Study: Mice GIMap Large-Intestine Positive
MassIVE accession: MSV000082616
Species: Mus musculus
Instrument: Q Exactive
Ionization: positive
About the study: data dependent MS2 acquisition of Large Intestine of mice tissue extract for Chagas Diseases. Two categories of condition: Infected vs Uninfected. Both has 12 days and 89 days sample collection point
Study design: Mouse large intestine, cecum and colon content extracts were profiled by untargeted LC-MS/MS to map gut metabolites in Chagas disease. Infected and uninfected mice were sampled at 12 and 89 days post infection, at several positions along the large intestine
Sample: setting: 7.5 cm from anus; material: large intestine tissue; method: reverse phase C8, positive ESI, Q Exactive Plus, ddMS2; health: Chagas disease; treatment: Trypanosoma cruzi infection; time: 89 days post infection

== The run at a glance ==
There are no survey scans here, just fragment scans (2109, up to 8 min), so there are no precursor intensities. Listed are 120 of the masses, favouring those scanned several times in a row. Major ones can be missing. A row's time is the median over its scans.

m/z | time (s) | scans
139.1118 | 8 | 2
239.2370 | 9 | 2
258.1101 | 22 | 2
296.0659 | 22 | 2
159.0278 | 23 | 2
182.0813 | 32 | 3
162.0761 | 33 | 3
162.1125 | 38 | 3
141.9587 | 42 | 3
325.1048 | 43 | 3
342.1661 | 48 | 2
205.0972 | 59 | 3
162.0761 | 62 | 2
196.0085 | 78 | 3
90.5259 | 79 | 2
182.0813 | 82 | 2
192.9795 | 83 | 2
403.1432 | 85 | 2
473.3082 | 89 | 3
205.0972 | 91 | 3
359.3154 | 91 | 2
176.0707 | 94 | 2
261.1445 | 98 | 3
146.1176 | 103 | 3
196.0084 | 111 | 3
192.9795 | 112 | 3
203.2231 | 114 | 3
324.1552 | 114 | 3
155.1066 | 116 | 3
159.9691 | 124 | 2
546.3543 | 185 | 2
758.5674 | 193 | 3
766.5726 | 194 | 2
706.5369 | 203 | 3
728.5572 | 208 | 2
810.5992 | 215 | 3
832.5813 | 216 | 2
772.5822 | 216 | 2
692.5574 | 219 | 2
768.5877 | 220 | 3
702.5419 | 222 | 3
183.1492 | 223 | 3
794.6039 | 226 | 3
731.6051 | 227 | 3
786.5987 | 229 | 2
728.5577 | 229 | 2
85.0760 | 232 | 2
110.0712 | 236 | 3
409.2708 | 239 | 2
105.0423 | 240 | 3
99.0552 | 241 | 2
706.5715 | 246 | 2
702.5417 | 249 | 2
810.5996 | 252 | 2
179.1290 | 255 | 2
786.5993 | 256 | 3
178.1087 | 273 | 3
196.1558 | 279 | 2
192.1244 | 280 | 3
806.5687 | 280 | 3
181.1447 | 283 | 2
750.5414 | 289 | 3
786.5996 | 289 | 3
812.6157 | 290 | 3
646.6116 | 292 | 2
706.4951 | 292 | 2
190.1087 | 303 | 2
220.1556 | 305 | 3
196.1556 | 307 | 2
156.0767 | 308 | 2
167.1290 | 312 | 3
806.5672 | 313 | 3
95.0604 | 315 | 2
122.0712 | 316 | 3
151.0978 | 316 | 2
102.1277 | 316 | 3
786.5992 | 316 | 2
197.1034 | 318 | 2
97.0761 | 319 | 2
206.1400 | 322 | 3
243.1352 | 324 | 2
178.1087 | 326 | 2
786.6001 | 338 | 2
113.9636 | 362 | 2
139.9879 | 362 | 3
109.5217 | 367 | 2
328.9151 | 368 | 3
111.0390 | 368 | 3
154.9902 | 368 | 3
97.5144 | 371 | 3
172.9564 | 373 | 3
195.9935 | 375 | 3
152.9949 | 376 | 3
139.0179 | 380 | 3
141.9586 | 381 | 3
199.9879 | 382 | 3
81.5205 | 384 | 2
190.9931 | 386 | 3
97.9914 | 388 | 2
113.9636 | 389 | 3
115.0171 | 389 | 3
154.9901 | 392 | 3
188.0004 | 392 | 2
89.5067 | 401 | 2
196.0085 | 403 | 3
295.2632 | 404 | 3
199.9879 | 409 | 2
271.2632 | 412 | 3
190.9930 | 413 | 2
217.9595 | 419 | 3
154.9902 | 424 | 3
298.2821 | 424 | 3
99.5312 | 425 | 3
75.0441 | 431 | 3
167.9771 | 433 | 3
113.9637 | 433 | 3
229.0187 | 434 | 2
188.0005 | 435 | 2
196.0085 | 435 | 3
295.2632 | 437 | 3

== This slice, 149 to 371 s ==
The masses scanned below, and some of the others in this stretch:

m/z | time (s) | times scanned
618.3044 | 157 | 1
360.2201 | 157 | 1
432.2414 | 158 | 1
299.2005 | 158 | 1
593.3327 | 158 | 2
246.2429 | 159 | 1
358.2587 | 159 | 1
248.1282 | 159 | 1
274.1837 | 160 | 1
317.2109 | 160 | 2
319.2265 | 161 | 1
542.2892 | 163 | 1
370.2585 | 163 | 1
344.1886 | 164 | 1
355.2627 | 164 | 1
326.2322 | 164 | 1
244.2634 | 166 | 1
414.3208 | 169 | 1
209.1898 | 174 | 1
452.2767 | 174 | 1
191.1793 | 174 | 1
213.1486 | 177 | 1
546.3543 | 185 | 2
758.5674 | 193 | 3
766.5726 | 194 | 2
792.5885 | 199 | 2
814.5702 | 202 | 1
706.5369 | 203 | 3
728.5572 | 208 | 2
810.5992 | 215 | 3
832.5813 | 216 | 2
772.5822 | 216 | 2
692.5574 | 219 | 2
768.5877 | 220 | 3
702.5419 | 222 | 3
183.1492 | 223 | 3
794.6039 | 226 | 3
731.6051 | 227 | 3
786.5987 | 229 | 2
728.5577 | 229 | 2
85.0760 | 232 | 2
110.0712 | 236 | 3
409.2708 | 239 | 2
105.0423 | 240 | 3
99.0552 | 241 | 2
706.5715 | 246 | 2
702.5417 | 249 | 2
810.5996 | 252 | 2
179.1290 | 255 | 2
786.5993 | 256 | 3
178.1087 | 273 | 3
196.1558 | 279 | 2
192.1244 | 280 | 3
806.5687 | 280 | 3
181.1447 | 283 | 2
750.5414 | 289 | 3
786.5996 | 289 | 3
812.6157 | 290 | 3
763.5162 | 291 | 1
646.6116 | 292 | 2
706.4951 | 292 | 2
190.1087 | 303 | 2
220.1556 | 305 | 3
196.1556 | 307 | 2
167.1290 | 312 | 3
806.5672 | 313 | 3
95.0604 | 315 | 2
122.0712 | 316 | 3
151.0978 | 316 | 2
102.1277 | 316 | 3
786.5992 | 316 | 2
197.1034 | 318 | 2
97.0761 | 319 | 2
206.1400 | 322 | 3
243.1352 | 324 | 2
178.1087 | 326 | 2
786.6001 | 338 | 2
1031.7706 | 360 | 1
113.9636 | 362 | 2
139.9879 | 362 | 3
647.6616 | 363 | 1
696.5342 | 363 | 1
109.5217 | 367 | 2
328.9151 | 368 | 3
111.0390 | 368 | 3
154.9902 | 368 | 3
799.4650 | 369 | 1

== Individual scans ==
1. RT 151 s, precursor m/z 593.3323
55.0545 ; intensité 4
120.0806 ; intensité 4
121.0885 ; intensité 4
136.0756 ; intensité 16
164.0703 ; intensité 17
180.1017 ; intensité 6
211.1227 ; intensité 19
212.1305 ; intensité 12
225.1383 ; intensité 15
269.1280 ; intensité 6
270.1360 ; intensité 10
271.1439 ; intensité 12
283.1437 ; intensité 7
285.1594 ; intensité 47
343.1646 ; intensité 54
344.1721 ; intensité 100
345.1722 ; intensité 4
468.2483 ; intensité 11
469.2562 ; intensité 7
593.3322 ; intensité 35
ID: Likely formula C33H44N4O6 ([M+H]+, ion C33H45N4O6+). Estimated probability 0.74. Class: Tetrapyrroles and derivatives.
Fragment ions: 593.3322 precursor | 468.2483 C26H34N3O5+ | 344.1721 C19H24N2O4+• | 343.1646 C19H23N2O4+ | 285.1594 C17H21N2O2+ | 283.1437 C17H19N2O2+ | 271.1439 C16H19N2O2+ | 269.1280 C16H17N2O2+ | 225.1383 C15H17N2+ | 212.1305 C14H16N2+• | 211.1227 C14H15N2+ | 180.1017 C10H14NO2+ | 164.0703 C9H10NO2+ | 136.0756 C8H10NO+ | 55.0545 C4H7+
Structure candidates for C33H44N4O6 [M+H]+, most likely first: CCC1=C(C)C(CC2=NC(=Cc3[nH]c(CC4NC(=O)C(C)C4CC)c(C)c3CCC(=O)O)C(CCC(=O)O)=C2C)NC1=O (in silico), p=0.17 | not listed, p=0.83

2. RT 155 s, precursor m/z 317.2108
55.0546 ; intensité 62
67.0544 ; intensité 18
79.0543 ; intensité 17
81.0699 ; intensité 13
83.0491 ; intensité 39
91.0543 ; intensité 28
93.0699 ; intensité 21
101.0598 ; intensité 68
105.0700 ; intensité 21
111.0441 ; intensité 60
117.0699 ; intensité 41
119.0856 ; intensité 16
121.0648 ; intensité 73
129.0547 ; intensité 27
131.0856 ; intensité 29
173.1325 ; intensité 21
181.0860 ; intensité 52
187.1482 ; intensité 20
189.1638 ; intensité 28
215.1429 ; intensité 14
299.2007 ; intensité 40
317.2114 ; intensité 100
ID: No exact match. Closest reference: a known compound, CCC=CCC(O)C=CC1C(O)CC2OC(=CCCCC(=O)O)CC21 ([M+H]+ 351.2166), shifted by -34.0055 (-H2O2). So [M+H]+ of C20H28O3. Treat the relationship as a lead only.
Fragment ions: 317.2114 precursor | 299.2007 C20H27O2+ loss of H2O | 187.1482 C14H19+ | 181.0860 C10H13O3+ | 131.0856 C10H11+ | 129.0547 C6H9O3+ | 121.0648 C8H9O+ | 119.0856 C9H11+ | 117.0699 C9H9+ | 111.0441 C6H7O2+ | 105.0700 C8H9+ | 101.0598 C5H9O2+ | 93.0699 C7H9+ | 91.0543 C7H7+ | 83.0491 C5H7O+ | 81.0699 C6H9+ | 79.0543 C6H7+ | 67.0544 C5H7+ | 55.0546 C4H7+

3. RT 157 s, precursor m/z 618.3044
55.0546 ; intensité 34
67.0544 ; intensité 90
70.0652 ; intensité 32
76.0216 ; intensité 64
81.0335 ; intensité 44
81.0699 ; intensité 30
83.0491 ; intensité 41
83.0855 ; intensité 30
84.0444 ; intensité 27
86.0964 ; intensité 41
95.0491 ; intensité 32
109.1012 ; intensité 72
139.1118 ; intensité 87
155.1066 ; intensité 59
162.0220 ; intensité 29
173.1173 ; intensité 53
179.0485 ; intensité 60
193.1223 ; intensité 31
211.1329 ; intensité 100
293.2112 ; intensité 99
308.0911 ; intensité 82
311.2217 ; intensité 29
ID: Formula candidates: C28H48N3O10S+, score 0.17; C36H44NO8+, score 0.09. Fragments with one fitting formula: 173.1173 C9H17O3+, 155.1066 C9H15O2+, 139.1118 C9H15O+, 109.1012 C8H13+, 95.0491 C6H7O+, 86.0964 C5H12N+, 84.0444 C4H6NO+, 83.0855 C6H11+, 83.0491 C5H7O+, 81.0699 C6H9+, 81.0335 C5H5O+, 70.0652 C4H8N+, 67.0544 C5H7+, 55.0546 C4H7+. Often a marker: 86.0964 (leucine or isoleucine immonium), 84.0444 (glutamate or glutamine fragment), 70.0652 (proline immonium); isomers are possible.

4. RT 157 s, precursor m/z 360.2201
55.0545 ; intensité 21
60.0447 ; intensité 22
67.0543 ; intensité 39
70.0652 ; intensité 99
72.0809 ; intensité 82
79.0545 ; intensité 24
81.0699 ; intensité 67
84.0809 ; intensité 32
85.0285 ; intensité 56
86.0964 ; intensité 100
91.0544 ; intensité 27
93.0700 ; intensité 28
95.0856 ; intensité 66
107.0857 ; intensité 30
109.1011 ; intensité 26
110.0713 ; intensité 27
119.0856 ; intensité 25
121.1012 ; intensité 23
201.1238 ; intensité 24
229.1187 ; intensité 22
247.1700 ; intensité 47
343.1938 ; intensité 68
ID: Formula only (level 4): ion C18H34NO4S+; adduct uncertain.
Fragment ions: 343.1938 C18H31O4S+ loss of NH3 | 247.1700 C16H23O2+ | 121.1012 C9H13+ | 119.0856 C9H11+ | 109.1011 C8H13+ | 107.0857 C8H11+ | 95.0856 C7H11+ | 93.0700 C7H9+ | 91.0544 C7H7+ | 86.0964 C5H12N+ | 85.0285 C4H5O2+ | 84.0809 C5H10N+ | 81.0699 C6H9+ | 79.0545 C6H7+ | 72.0809 C4H10N+ | 70.0652 C4H8N+ | 67.0543 C5H7+ | 60.0447 C2H6NO+ | 55.0545 C4H7+

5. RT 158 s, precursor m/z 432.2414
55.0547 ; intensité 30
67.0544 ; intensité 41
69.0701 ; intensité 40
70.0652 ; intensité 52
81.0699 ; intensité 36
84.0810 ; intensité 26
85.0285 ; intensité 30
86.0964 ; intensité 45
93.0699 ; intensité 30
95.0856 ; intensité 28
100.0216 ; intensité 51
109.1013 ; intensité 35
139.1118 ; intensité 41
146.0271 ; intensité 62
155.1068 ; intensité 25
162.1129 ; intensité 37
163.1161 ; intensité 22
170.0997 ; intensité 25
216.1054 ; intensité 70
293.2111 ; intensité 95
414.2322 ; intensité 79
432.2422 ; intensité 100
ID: Best ion formula, uncertain: C21H38NO6S+. A better scan would help confirm this. Estimated probability 0.76.
Fragment ions: 432.2422 precursor | 414.2322 C21H36NO5S+ loss of H2O | 293.2111 C18H29O3+ | 216.1054 C10H18NO2S+ | 170.0997 C9H16NS+ | 163.1161 C8H19OS+ | 162.1129 C7H16NO3+ | 155.1068 C9H15O2+ | 146.0271 C5H8NO2S+ | 139.1118 C9H15O+ | 109.1013 C8H13+ | 100.0216 C4H6NS+ | 95.0856 C7H11+ | 93.0699 C7H9+ | 86.0964 C5H12N+ | 85.0285 C4H5O2+ | 84.0810 C5H10N+ | 81.0699 C6H9+ | 70.0652 C4H8N+ | 69.0701 C5H9+ | 67.0544 C5H7+ | 55.0547 C4H7+

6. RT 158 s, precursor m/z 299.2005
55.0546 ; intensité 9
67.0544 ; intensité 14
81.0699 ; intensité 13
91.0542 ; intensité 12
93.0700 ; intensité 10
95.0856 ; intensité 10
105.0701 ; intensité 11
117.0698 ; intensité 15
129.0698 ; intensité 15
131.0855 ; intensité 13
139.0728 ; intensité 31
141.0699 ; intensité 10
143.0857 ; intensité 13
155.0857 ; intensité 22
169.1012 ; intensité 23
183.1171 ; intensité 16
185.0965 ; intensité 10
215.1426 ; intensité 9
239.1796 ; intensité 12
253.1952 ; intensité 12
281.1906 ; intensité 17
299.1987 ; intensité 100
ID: Appears at about the same time as scan 2, and the two masses fit one molecule, C20H28O3, as [M+H]+ there and [M+H-H2O]+ here. Without that clue: Mass differences fit H2O to 281.1906, CH2O2 to 253.1952, C2H4O2 to 239.1796. Fragments with one fitting formula: 169.1012 C13H13+, 155.0857 C12H11+, 143.0857 C11H11+, 141.0699 C11H9+, 131.0855 C10H11+, 129.0698 C10H9+, 117.0698 C9H9+, 105.0701 C8H9+, 95.0856 C7H11+, 93.0700 C7H9+, 91.0542 C7H7+, 81.0699 C6H9+, 67.0544 C5H7+, 55.0546 C4H7+. Often a marker: 91.0542 (benzyl or tropylium); isomers are possible.

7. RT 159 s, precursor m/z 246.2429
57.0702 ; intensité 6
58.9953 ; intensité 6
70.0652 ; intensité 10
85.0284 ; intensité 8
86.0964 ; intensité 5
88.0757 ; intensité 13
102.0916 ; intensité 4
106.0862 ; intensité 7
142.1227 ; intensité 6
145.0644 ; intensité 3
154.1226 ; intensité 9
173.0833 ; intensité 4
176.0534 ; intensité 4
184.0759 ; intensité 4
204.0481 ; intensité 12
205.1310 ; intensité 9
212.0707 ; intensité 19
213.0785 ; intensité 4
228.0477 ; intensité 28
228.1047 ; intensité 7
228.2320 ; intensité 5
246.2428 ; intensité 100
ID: Best ion formula, uncertain: C14H32NO2+.

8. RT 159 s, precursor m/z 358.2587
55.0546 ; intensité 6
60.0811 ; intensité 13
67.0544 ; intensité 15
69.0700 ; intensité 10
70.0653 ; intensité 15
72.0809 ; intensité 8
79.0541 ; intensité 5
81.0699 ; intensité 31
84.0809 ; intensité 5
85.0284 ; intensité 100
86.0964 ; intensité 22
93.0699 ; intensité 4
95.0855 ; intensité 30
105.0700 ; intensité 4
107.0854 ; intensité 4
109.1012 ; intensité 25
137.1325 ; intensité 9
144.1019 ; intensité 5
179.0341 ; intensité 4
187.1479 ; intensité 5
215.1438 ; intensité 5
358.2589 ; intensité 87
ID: Fragments are those of a acylcarnitine. Mass fits CAR 12:1;O, C19H35NO5, as [M+H]+.
Fragment ions: 358.2589 precursor | 187.1479 C14H19+ | 144.1019 C7H14NO2+ | 137.1325 C10H17+ | 109.1012 C8H13+ | 107.0854 C8H11+ | 95.0855 C7H11+ | 93.0699 C7H9+ | 86.0964 C5H12N+ | 85.0284 C4H5O2+ | 84.0809 C5H10N+ | 81.0699 C6H9+ | 79.0541 C6H7+ | 72.0809 C4H10N+ | 70.0653 C4H8N+ | 69.0700 C5H9+ | 67.0544 C5H7+ | 60.0811 C3H10N+ | 55.0546 C4H7+

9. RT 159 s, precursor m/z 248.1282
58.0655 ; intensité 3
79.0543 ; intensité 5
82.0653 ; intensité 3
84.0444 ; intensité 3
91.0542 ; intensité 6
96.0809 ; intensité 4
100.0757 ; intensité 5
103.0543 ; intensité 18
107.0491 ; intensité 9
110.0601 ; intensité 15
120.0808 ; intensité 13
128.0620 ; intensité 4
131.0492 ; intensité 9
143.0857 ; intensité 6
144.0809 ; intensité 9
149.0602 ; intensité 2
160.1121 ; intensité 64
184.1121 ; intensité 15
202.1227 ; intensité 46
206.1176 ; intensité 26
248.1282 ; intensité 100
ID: Likely formula C14H17NO3 ([M+H]+, ion C14H18NO3+). Estimated probability 0.98. Class: Carboxylic acids and derivatives.
Fragment ions: 248.1282 precursor | 206.1176 C12H16NO2+ loss of C2H2O | 202.1227 C13H16NO+ loss of CH2O2 | 184.1121 C13H14N+ loss of CH2O2 + H2O | 160.1121 C11H14N+ loss of C3H4O3 | 144.0809 C10H10N+ | 143.0857 C11H11+ | 131.0492 C9H7O+ | 120.0808 C8H10N+ | 110.0601 C6H8NO+ | 107.0491 C7H7O+ | 103.0543 C8H7+ | 100.0757 C5H10NO+ | 96.0809 C6H10N+ | 91.0542 C7H7+ | 84.0444 C4H6NO+ | 82.0653 C5H8N+ | 79.0543 C6H7+ | 58.0655 C3H8N+
Structure candidates for C14H17NO3 [M+H]+, most likely first: 2-(4-oxopent-2-en-2-ylamino)-3-phenylpropanoic acid, CC(=O)C=C(C)NC(Cc1ccccc1)C(=O)O, p=0.44 | not listed, p=0.56

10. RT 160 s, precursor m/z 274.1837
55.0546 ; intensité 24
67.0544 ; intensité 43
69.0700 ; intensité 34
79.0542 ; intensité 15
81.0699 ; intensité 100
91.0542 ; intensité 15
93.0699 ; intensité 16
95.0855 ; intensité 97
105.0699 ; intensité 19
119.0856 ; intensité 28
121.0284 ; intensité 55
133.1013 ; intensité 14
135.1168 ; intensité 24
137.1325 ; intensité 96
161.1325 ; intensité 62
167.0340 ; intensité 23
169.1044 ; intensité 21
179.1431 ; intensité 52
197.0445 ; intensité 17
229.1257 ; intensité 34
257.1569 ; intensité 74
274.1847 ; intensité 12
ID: The ion is C14H28NO2S+. Estimated probability 0.96.
Fragment ions: 274.1847 precursor | 257.1569 C14H25O2S+ loss of NH3 | 229.1257 C12H21O2S+ loss of C2H7N | 179.1431 C12H19O+ | 169.1044 C10H17S+ | 161.1325 C12H17+ | 137.1325 C10H17+ | 135.1168 C10H15+ | 133.1013 C10H13+ | 119.0856 C9H11+ | 105.0699 C8H9+ | 95.0855 C7H11+ | 93.0699 C7H9+ | 91.0542 C7H7+ | 81.0699 C6H9+ | 79.0542 C6H7+ | 69.0700 C5H9+ | 67.0544 C5H7+ | 55.0546 C4H7+

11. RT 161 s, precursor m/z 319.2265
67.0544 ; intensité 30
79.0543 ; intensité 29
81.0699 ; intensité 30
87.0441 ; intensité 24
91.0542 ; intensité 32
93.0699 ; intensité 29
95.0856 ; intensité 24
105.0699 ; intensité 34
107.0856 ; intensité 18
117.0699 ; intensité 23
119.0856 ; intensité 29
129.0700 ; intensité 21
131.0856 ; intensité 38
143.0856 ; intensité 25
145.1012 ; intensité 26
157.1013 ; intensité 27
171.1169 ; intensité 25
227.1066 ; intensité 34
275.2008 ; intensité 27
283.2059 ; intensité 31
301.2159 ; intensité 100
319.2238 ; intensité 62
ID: [M+H-H2O]+ of PGB1 (C20H32O4); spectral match. CCCCCC(O)C=CC1=C(CCCCCCC(=O)O)C(=O)CC1. Compound class: Lipids and lipid-like molecules > Fatty Acyls.
Fragment ions: 319.2238 precursor | 301.2159 C20H29O2+ loss of H2O | 283.2059 C20H27O+ loss of 2 H2O | 275.2008 C18H27O2+ loss of C2H4O | 171.1169 C13H15+ | 157.1013 C12H13+ | 145.1012 C11H13+ | 143.0856 C11H11+ | 131.0856 C10H11+ | 129.0700 C10H9+ | 119.0856 C9H11+ | 117.0699 C9H9+ | 107.0856 C8H11+ | 105.0699 C8H9+ | 95.0856 C7H11+ | 93.0699 C7H9+ | 91.0542 C7H7+ | 87.0441 C4H7O2+ (*CCCC(=O)O) | 81.0699 C6H9+ | 79.0543 C6H7+ | 67.0544 C5H7+

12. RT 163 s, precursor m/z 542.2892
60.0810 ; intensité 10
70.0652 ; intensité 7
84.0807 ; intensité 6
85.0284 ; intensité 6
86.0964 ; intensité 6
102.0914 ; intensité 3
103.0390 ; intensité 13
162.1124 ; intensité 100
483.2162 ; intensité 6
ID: Formula candidates: C26H44N3O7S+, score 0.45. Fragments with one fitting formula: 162.1124 C7H16NO3+, 103.0390 C4H7O3+, 86.0964 C5H12N+, 85.0284 C4H5O2+, 84.0807 C5H10N+, 70.0652 C4H8N+, 60.0810 C3H10N+.

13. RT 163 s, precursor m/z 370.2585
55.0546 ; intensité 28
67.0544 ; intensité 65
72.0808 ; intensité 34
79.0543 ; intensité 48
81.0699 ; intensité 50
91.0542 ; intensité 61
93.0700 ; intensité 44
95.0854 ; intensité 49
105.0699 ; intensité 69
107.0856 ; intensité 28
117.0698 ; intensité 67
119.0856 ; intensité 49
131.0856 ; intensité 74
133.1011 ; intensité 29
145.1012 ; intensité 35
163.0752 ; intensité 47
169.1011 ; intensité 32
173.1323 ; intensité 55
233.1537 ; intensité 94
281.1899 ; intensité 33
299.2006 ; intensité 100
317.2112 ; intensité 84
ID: The ion is C20H36NO5+. Estimated probability 1.00. Class: Fatty Acyls.
Fragment ions: 317.2112 C20H29O3+ loss of 2 H2O + NH3 | 299.2006 C20H27O2+ | 281.1899 C20H25O+ | 173.1323 C13H17+ | 169.1011 C13H13+ | 163.0752 C10H11O2+ | 145.1012 C11H13+ | 133.1011 C10H13+ | 131.0856 C10H11+ | 119.0856 C9H11+ | 117.0698 C9H9+ | 107.0856 C8H11+ | 105.0699 C8H9+ | 95.0854 C7H11+ | 93.0700 C7H9+ | 91.0542 C7H7+ | 81.0699 C6H9+ | 79.0543 C6H7+ | 67.0544 C5H7+ | 55.0546 C4H7+

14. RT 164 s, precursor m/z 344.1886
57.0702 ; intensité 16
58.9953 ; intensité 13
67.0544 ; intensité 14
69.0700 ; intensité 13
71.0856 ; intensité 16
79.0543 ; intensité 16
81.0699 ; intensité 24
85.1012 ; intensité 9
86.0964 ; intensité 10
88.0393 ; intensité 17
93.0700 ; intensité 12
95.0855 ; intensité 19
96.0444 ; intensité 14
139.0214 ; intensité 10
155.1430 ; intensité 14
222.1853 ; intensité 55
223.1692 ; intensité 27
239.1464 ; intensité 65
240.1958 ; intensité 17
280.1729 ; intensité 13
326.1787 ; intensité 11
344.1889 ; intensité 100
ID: Best ion formula, uncertain: C17H30NO4S+. Estimated probability 0.69.
Fragment ions: 344.1889 precursor | 326.1787 C17H28NO3S+ loss of H2O | 280.1729 C16H26NOS+ loss of CH2O2 + H2O | 240.1958 C14H26NO2+ | 239.1464 C14H23OS+ | 223.1692 C14H23O2+ | 222.1853 C14H24NO+ | 155.1430 C10H19O+ | 139.0214 C7H7OS+ | 96.0444 C5H6NO+ | 95.0855 C7H11+ | 93.0700 C7H9+ | 88.0393 C3H6NO2+ | 86.0964 C5H12N+ | 85.1012 C6H13+ | 81.0699 C6H9+ | 79.0543 C6H7+ | 71.0856 C5H11+ | 69.0700 C5H9+ | 67.0544 C5H7+ | 58.9953 C2H3S+ | 57.0702 C4H9+

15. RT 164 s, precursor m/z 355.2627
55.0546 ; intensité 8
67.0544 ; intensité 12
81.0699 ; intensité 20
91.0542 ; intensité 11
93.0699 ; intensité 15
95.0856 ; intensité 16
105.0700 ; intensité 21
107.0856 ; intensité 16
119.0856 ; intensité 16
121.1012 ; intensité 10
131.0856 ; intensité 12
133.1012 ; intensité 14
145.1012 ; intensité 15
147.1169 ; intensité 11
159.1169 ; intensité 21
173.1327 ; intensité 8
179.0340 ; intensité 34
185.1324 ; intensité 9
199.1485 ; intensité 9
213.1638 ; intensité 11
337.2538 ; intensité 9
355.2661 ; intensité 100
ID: Fragments with one fitting formula: 173.1327 C13H17+, 159.1169 C12H15+, 147.1169 C11H15+, 145.1012 C11H13+, 133.1012 C10H13+, 131.0856 C10H11+, 121.1012 C9H13+, 119.0856 C9H11+, 107.0856 C8H11+, 105.0700 C8H9+, 95.0856 C7H11+, 93.0699 C7H9+, 91.0542 C7H7+, 81.0699 C6H9+, 67.0544 C5H7+, 55.0546 C4H7+. Often a marker: 91.0542 (benzyl or tropylium); isomers are possible.

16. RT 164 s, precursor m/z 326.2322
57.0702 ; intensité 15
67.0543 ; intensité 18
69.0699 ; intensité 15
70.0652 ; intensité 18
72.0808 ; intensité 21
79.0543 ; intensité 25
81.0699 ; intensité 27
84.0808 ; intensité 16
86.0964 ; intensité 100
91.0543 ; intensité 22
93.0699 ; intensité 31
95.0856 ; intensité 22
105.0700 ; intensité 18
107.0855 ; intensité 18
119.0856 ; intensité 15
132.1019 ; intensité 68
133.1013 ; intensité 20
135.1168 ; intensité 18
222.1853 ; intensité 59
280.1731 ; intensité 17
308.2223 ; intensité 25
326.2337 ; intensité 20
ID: The ion is C18H32NO4+. Estimated probability 1.00. Class: Carboxylic acids and derivatives.
Fragment ions: 326.2337 precursor | 308.2223 C18H30NO3+ loss of H2O | 222.1853 C14H24NO+ | 135.1168 C10H15+ | 133.1013 C10H13+ | 132.1019 C6H14NO2+ | 119.0856 C9H11+ | 107.0855 C8H11+ | 105.0700 C8H9+ | 95.0856 C7H11+ | 93.0699 C7H9+ | 91.0543 C7H7+ | 86.0964 C5H12N+ | 84.0808 C5H10N+ | 81.0699 C6H9+ | 79.0543 C6H7+ | 72.0808 C4H10N+ | 70.0652 C4H8N+ | 69.0699 C5H9+ | 67.0543 C5H7+ | 57.0702 C4H9+
Structure candidates for C18H31NO4 [M+H]+, most likely first: N-<9,10-dihydrojasmonoyl>-(S)-isoleucine, CCCCCC1C(=O)CCC1CC(=O)NC(C(=O)O)C(C)CC, p=0.21 | not listed, p=0.79

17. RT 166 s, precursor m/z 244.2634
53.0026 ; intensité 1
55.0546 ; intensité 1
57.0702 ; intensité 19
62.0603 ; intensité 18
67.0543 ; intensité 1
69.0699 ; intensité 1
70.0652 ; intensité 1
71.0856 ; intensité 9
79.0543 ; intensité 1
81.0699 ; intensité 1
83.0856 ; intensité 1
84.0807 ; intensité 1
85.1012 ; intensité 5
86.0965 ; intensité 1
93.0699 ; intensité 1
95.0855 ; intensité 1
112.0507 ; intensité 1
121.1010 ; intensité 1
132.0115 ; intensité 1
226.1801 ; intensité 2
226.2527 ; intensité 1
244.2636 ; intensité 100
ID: Likely formula C15H33NO ([M+H]+, ion C15H34NO+). Estimated probability 0.96.
Fragment ions: 244.2636 precursor | 226.2527 C15H32N+ loss of H2O | 95.0855 C7H11+ | 86.0965 C5H12N+ | 85.1012 C6H13+ | 84.0807 C5H10N+ | 81.0699 C6H9+ | 71.0856 C5H11+ | 70.0652 C4H8N+ | 69.0699 C5H9+ | 67.0543 C5H7+ | 62.0603 C2H8NO+ | 57.0702 C4H9+ | 55.0546 C4H7+
Structure candidates for C15H33NO [M+H]+, most likely first: 2-(tridecan-2-ylamino)ethanol, CCCCCCCCCCCC(C)NCCO, p=0.15 | not listed, p=0.85

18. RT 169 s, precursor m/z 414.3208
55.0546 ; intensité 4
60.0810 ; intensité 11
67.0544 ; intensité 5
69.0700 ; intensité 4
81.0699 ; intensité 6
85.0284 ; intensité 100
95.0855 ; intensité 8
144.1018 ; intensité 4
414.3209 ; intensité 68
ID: Lipid: CAR 16:1;O (C23H43NO5, [M+H]+). Only the carbons, unsaturation and extra oxygens of the chain are known.
Fragment ions: 414.3209 precursor | 95.0855 C7H11+ | 85.0284 C4H5O2+ | 81.0699 C6H9+ | 69.0700 C5H9+ | 67.0544 C5H7+ | 60.0810 C3H10N+

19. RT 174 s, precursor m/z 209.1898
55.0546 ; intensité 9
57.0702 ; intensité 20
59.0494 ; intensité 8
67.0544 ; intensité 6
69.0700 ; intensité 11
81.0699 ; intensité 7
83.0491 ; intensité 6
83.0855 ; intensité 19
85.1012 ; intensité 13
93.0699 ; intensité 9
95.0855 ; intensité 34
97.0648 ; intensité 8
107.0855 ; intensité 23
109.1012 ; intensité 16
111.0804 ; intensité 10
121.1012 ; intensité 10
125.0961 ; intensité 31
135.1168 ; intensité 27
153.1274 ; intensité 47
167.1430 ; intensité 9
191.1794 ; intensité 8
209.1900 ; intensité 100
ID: The ion is C14H25O+. Estimated probability 1.00.
Fragment ions: 209.1900 precursor | 191.1794 C14H23+ loss of H2O | 167.1430 C11H19O+ loss of C3H6 | 153.1274 C10H17O+ loss of C4H8 | 135.1168 C10H15+ loss of C4H10O | 125.0961 C8H13O+ loss of C6H12 | 121.1012 C9H13+ loss of C5H12O | 111.0804 C7H11O+ loss of C7H14 | 109.1012 C8H13+ | 107.0855 C8H11+ | 97.0648 C6H9O+ | 95.0855 C7H11+ | 93.0699 C7H9+ | 85.1012 C6H13+ | 83.0855 C6H11+ | 83.0491 C5H7O+ | 81.0699 C6H9+ | 69.0700 C5H9+ | 67.0544 C5H7+ | 59.0494 C3H7O+ | 57.0702 C4H9+ | 55.0546 C4H7+

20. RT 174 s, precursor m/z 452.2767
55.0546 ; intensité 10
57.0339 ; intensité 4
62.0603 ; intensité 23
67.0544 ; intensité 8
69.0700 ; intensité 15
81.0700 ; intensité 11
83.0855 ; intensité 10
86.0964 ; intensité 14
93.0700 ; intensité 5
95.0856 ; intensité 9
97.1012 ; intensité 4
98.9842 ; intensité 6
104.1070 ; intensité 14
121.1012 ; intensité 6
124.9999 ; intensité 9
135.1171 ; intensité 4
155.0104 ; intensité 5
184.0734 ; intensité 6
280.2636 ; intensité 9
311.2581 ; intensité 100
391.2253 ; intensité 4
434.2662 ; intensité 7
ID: Comes out with scan 18, and the two masses fit one molecule, C23H43NO5, as [M+H]+ there and [M+K]+ here. From this scan alone: The ion is C21H43NO7P+. Estimated probability 1.00. Class: Glycerophospholipids.
Fragment ions: 434.2662 C21H41NO6P+ loss of H2O | 391.2253 C19H36O6P+ loss of C2H7NO | 311.2581 C19H35O3+ | 280.2636 C18H34NO+ | 184.0734 C5H15NO4P+ | 155.0104 C3H8O5P+ | 135.1171 C10H15+ | 124.9999 C2H6O4P+ | 121.1012 C9H13+ | 104.1070 C5H14NO+ | 98.9842 H4O4P+ | 97.1012 C7H13+ | 95.0856 C7H11+ | 93.0700 C7H9+ | 86.0964 C5H12N+ | 83.0855 C6H11+ | 81.0700 C6H9+ | 69.0700 C5H9+ | 67.0544 C5H7+ | 62.0603 C2H8NO+ | 57.0339 C3H5O+ | 55.0546 C4H7+

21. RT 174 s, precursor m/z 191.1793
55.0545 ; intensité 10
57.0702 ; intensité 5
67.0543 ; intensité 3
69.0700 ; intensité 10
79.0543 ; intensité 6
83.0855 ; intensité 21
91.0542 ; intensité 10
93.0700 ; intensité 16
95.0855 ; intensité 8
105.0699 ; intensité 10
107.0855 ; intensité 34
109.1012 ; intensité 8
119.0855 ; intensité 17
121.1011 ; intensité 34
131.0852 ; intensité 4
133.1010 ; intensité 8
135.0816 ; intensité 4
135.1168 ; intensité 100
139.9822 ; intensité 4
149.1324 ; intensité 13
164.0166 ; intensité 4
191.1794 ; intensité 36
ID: The ion is C14H23+. Estimated probability 1.00.
Fragment ions: 191.1794 precursor | 149.1324 C11H17+ loss of C3H6 | 135.1168 C10H15+ loss of C4H8 | 133.1010 C10H13+ loss of C4H10 | 121.1011 C9H13+ loss of C5H10 | 119.0855 C9H11+ loss of C5H12 | 109.1012 C8H13+ loss of C6H10 | 107.0855 C8H11+ loss of C6H12 | 105.0699 C8H9+ loss of C6H14 | 95.0855 C7H11+ loss of C7H12 | 93.0700 C7H9+ loss of C7H14 | 91.0542 C7H7+ | 83.0855 C6H11+ | 79.0543 C6H7+ | 69.0700 C5H9+ | 57.0702 C4H9+ | 55.0545 C4H7+

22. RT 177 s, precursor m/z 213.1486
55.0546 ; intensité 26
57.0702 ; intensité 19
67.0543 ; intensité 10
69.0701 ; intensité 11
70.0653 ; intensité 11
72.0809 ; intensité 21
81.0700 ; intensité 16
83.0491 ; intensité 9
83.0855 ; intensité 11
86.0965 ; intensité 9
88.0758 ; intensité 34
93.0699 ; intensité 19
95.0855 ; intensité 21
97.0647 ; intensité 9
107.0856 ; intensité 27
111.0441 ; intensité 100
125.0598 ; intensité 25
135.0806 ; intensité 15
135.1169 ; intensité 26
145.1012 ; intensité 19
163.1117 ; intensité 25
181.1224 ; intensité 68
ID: Mass differences fit CH4O to 181.1224. Fragments with one fitting formula: 135.1169 C10H15+, 125.0598 C7H9O2+, 111.0441 C6H7O2+, 107.0856 C8H11+, 97.0647 C6H9O+, 95.0855 C7H11+, 93.0699 C7H9+, 83.0855 C6H11+, 83.0491 C5H7O+, 81.0700 C6H9+, 69.0701 C5H9+, 67.0543 C5H7+, 57.0702 C4H9+, 55.0546 C4H7+.

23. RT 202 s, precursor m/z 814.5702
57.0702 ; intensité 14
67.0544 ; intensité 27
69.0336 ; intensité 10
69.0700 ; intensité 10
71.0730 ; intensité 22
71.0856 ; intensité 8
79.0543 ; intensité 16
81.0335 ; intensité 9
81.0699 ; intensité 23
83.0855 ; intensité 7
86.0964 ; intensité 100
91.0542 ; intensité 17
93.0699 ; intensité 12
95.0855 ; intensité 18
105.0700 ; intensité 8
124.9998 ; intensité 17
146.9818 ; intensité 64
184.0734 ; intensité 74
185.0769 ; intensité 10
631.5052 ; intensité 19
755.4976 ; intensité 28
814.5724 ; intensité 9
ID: Probably PC O-38:6, C46H82NO7P, as [M+Na]+. Another ion of the same compound would help confirm this. Estimated probability 0.79.
Fragment ions: 814.5724 precursor | 755.4976 C43H73NaO7P+ loss of C3H9N | 146.9818 C2H5NaO4P+ | 105.0700 C8H9+ | 95.0855 C7H11+ | 93.0699 C7H9+ | 91.0542 C7H7+ | 86.0964 C5H12N+ | 83.0855 C6H11+ | 81.0699 C6H9+ | 81.0335 C5H5O+ | 79.0543 C6H7+ | 71.0856 C5H11+ | 69.0700 C5H9+ | 69.0336 C4H5O+ | 67.0544 C5H7+ | 57.0702 C4H9+

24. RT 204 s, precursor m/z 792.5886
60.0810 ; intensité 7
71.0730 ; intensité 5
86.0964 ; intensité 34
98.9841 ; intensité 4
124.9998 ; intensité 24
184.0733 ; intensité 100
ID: Comes out with scan 23, and the two masses fit one molecule, C46H82NO7P, as [M+Na]+ there and [M+H]+ here. [M+H]+ of PC O-38:6, C46H82NO7P (rule-based lipid annotation). Sum composition; the individual chains are not resolved.
Fragment ions: 184.0733 C5H15NO4P+ | 124.9998 C2H6O4P+ | 98.9841 H4O4P+ | 86.0964 C5H12N+ | 60.0810 C3H10N+

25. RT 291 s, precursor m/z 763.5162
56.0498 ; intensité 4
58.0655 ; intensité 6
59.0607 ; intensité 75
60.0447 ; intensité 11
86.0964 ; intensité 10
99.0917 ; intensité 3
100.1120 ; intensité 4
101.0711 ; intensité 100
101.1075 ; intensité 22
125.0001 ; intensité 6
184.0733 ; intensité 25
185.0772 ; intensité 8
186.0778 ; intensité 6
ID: Fragments with one fitting formula: 101.1075 C5H13N2+, 101.0711 C4H9N2O+, 86.0964 C5H12N+, 60.0447 C2H6NO+, 59.0607 C2H7N2+, 58.0655 C3H8N+.

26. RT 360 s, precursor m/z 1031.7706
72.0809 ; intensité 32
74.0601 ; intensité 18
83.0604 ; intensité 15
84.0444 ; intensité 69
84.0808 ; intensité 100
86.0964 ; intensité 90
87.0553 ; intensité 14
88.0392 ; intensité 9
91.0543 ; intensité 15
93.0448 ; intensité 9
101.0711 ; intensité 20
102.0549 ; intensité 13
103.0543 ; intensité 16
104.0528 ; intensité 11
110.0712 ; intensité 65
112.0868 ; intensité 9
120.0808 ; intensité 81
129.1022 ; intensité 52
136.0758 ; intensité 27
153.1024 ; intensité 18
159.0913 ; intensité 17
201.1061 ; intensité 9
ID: Fragments with one fitting formula: 159.0913 C10H11N2+, 153.1024 C8H13N2O+, 136.0758 C8H10NO+, 129.1022 C6H13N2O+, 120.0808 C8H10N+, 112.0868 C5H10N3+, 110.0712 C5H8N3+, 103.0543 C8H7+, 102.0549 C4H8NO2+, 101.0711 C4H9N2O+, 93.0448 C5H5N2+, 91.0543 C7H7+, 88.0392 C3H6NO2+, 87.0553 C3H7N2O+, 86.0964 C5H12N+, 84.0808 C5H10N+, 84.0444 C4H6NO+, 83.0604 C4H7N2+, 74.0601 C3H8NO+, 72.0809 C4H10N+. Often a marker: 159.0913 (tryptophan immonium), 136.0758 (tyrosine immonium), 120.0808 (phenylalanine immonium); isomers are possible.

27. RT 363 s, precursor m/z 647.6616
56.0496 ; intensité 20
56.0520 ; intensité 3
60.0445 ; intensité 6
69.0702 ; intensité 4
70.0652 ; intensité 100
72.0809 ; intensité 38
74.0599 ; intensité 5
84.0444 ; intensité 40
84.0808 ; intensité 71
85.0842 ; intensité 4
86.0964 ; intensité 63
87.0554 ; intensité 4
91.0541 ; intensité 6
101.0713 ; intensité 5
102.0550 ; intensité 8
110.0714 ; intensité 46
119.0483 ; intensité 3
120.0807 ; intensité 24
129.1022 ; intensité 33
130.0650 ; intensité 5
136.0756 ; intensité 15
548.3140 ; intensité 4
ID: Fragments with one fitting formula: 136.0756 C8H10NO+, 129.1022 C6H13N2O+, 120.0807 C8H10N+, 110.0714 C5H8N3+, 102.0550 C4H8NO2+, 91.0541 C7H7+, 86.0964 C5H12N+, 84.0808 C5H10N+, 84.0444 C4H6NO+, 74.0599 C3H8NO+, 72.0809 C4H10N+, 70.0652 C4H8N+, 60.0445 C2H6NO+, 56.0496 C3H6N+. Often a marker: 136.0756 (tyrosine immonium), 120.0807 (phenylalanine immonium), 110.0714 (histidine immonium); isomers are possible.

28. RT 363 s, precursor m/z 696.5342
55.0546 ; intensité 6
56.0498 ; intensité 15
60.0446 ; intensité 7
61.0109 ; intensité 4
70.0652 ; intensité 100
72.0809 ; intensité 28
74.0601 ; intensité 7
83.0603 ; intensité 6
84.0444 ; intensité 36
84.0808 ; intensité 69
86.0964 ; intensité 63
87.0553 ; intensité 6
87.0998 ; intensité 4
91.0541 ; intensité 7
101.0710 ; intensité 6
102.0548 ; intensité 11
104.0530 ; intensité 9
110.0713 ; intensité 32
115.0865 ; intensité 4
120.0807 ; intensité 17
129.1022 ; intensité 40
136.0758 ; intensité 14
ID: Fragments with one fitting formula: 136.0758 C8H10NO+, 129.1022 C6H13N2O+, 120.0807 C8H10N+, 110.0713 C5H8N3+, 102.0548 C4H8NO2+, 101.0710 C4H9N2O+, 91.0541 C7H7+, 87.0553 C3H7N2O+, 86.0964 C5H12N+, 84.0808 C5H10N+, 84.0444 C4H6NO+, 83.0603 C4H7N2+, 74.0601 C3H8NO+, 72.0809 C4H10N+, 70.0652 C4H8N+, 60.0446 C2H6NO+, 56.0498 C3H6N+, 55.0546 C4H7+. Often a marker: 120.0807 (phenylalanine immonium), 110.0713 (histidine immonium), 86.0964 (leucine or isoleucine immonium); isomers are possible.

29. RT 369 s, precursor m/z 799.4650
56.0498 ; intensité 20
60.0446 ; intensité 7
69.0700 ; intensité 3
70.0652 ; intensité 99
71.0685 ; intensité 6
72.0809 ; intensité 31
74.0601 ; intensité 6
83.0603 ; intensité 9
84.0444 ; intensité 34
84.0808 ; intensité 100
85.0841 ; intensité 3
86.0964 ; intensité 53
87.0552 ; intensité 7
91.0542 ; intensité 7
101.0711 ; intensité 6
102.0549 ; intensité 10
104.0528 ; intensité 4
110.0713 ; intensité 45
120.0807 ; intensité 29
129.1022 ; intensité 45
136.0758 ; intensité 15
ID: Fragments with one fitting formula: 136.0758 C8H10NO+, 129.1022 C6H13N2O+, 120.0807 C8H10N+, 110.0713 C5H8N3+, 102.0549 C4H8NO2+, 101.0711 C4H9N2O+, 91.0542 C7H7+, 87.0552 C3H7N2O+, 86.0964 C5H12N+, 84.0808 C5H10N+, 84.0444 C4H6NO+, 83.0603 C4H7N2+, 74.0601 C3H8NO+, 72.0809 C4H10N+, 70.0652 C4H8N+, 60.0446 C2H6NO+, 56.0498 C3H6N+. Often a marker: 136.0758 (tyrosine immonium), 120.0807 (phenylalanine immonium), 110.0713 (histidine immonium); isomers are possible.

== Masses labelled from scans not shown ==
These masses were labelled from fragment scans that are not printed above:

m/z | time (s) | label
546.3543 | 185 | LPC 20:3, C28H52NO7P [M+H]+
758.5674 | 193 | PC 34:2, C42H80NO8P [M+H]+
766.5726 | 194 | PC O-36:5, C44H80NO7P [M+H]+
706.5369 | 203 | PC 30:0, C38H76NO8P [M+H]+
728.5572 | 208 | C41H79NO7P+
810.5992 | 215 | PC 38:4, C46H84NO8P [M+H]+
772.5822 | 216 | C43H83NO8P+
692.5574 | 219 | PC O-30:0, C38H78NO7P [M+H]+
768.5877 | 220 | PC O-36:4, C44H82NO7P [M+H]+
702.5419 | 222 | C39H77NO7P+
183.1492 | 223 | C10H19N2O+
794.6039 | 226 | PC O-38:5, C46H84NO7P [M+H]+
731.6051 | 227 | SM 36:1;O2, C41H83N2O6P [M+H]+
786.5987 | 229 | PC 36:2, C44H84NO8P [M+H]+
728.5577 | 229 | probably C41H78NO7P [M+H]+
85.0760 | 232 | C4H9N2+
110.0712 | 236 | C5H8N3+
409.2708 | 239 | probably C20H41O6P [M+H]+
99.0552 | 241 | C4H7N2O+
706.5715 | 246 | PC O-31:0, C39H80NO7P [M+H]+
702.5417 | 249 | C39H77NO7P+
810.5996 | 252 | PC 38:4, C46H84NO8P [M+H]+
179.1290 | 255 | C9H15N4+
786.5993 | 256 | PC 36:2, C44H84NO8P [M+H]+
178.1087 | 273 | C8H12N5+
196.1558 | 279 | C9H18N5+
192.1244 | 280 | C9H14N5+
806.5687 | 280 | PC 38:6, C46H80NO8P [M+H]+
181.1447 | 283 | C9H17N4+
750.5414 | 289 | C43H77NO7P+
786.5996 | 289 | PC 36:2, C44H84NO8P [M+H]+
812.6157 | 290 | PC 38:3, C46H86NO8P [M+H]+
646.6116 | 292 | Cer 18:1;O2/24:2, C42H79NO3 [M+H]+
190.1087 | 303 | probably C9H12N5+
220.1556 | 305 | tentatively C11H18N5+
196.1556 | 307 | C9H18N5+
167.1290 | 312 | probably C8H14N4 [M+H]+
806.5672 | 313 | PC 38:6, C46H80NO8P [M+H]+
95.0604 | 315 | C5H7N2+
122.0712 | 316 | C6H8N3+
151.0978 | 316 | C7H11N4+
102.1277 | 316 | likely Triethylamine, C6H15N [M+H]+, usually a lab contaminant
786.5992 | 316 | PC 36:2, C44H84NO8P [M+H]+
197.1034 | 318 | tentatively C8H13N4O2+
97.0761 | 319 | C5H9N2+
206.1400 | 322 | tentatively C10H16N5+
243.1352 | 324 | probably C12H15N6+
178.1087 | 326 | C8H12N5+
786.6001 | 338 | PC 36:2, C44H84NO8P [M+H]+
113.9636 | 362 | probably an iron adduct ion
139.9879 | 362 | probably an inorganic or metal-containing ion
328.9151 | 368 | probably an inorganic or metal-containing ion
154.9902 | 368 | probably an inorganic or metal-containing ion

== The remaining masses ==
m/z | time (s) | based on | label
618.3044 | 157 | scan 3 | unknown
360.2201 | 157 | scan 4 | C18H34NO4S+
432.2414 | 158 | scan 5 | tentatively C21H38NO6S+
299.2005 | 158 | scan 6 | unknown
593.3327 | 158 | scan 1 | probably C33H44N4O6 [M+H]+
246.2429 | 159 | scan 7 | tentatively C14H32NO2+
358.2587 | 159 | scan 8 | CAR 12:1;O, C19H35NO5 [M+H]+
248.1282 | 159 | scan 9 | probably C14H17NO3 [M+H]+
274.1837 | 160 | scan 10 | C14H28NO2S+
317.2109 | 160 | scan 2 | probably C20H28O3 [M+H]+
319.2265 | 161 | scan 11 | putatively PGB1, C20H32O4 [M+H-H2O]+
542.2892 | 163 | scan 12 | unknown
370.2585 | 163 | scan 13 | C20H36NO5+
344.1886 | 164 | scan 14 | tentatively C17H30NO4S+
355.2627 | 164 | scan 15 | unknown
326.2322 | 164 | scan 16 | C18H32NO4+
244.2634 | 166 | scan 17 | probably C15H33NO [M+H]+
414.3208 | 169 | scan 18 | CAR 16:1;O, C23H43NO5 [M+H]+
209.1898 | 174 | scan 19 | C14H25O+
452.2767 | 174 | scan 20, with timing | C21H43NO7P+, though it may just be [M+K]+ of the molecule that gives 414.3208 (CAR 16:1;O)
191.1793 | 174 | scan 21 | C14H23+
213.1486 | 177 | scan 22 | unknown
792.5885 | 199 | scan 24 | PC O-38:6, C46H82NO7P [M+H]+
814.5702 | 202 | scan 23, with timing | probably [M+Na]+ of the molecule that gives 792.5885 (PC O-38:6)
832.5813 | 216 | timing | probably [M+Na]+ of the molecule that gives 810.5992 (PC 38:4)
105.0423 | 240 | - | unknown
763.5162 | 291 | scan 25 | unknown
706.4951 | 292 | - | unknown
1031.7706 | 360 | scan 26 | unknown
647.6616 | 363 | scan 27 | unknown
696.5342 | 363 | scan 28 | unknown
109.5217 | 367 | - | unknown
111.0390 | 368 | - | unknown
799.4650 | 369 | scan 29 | unknown

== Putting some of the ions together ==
- At 199 s, 2 masses probably come from one molecule, PC O-38:6 (C46H82NO7P): 792.5885 [M+H]+ and 814.5702 [M+Na]+.
- At 215 s, 2 masses probably come from one molecule, PC 38:4 (C46H84NO8P): 810.5992 [M+H]+ and 832.5813 [M+Na]+.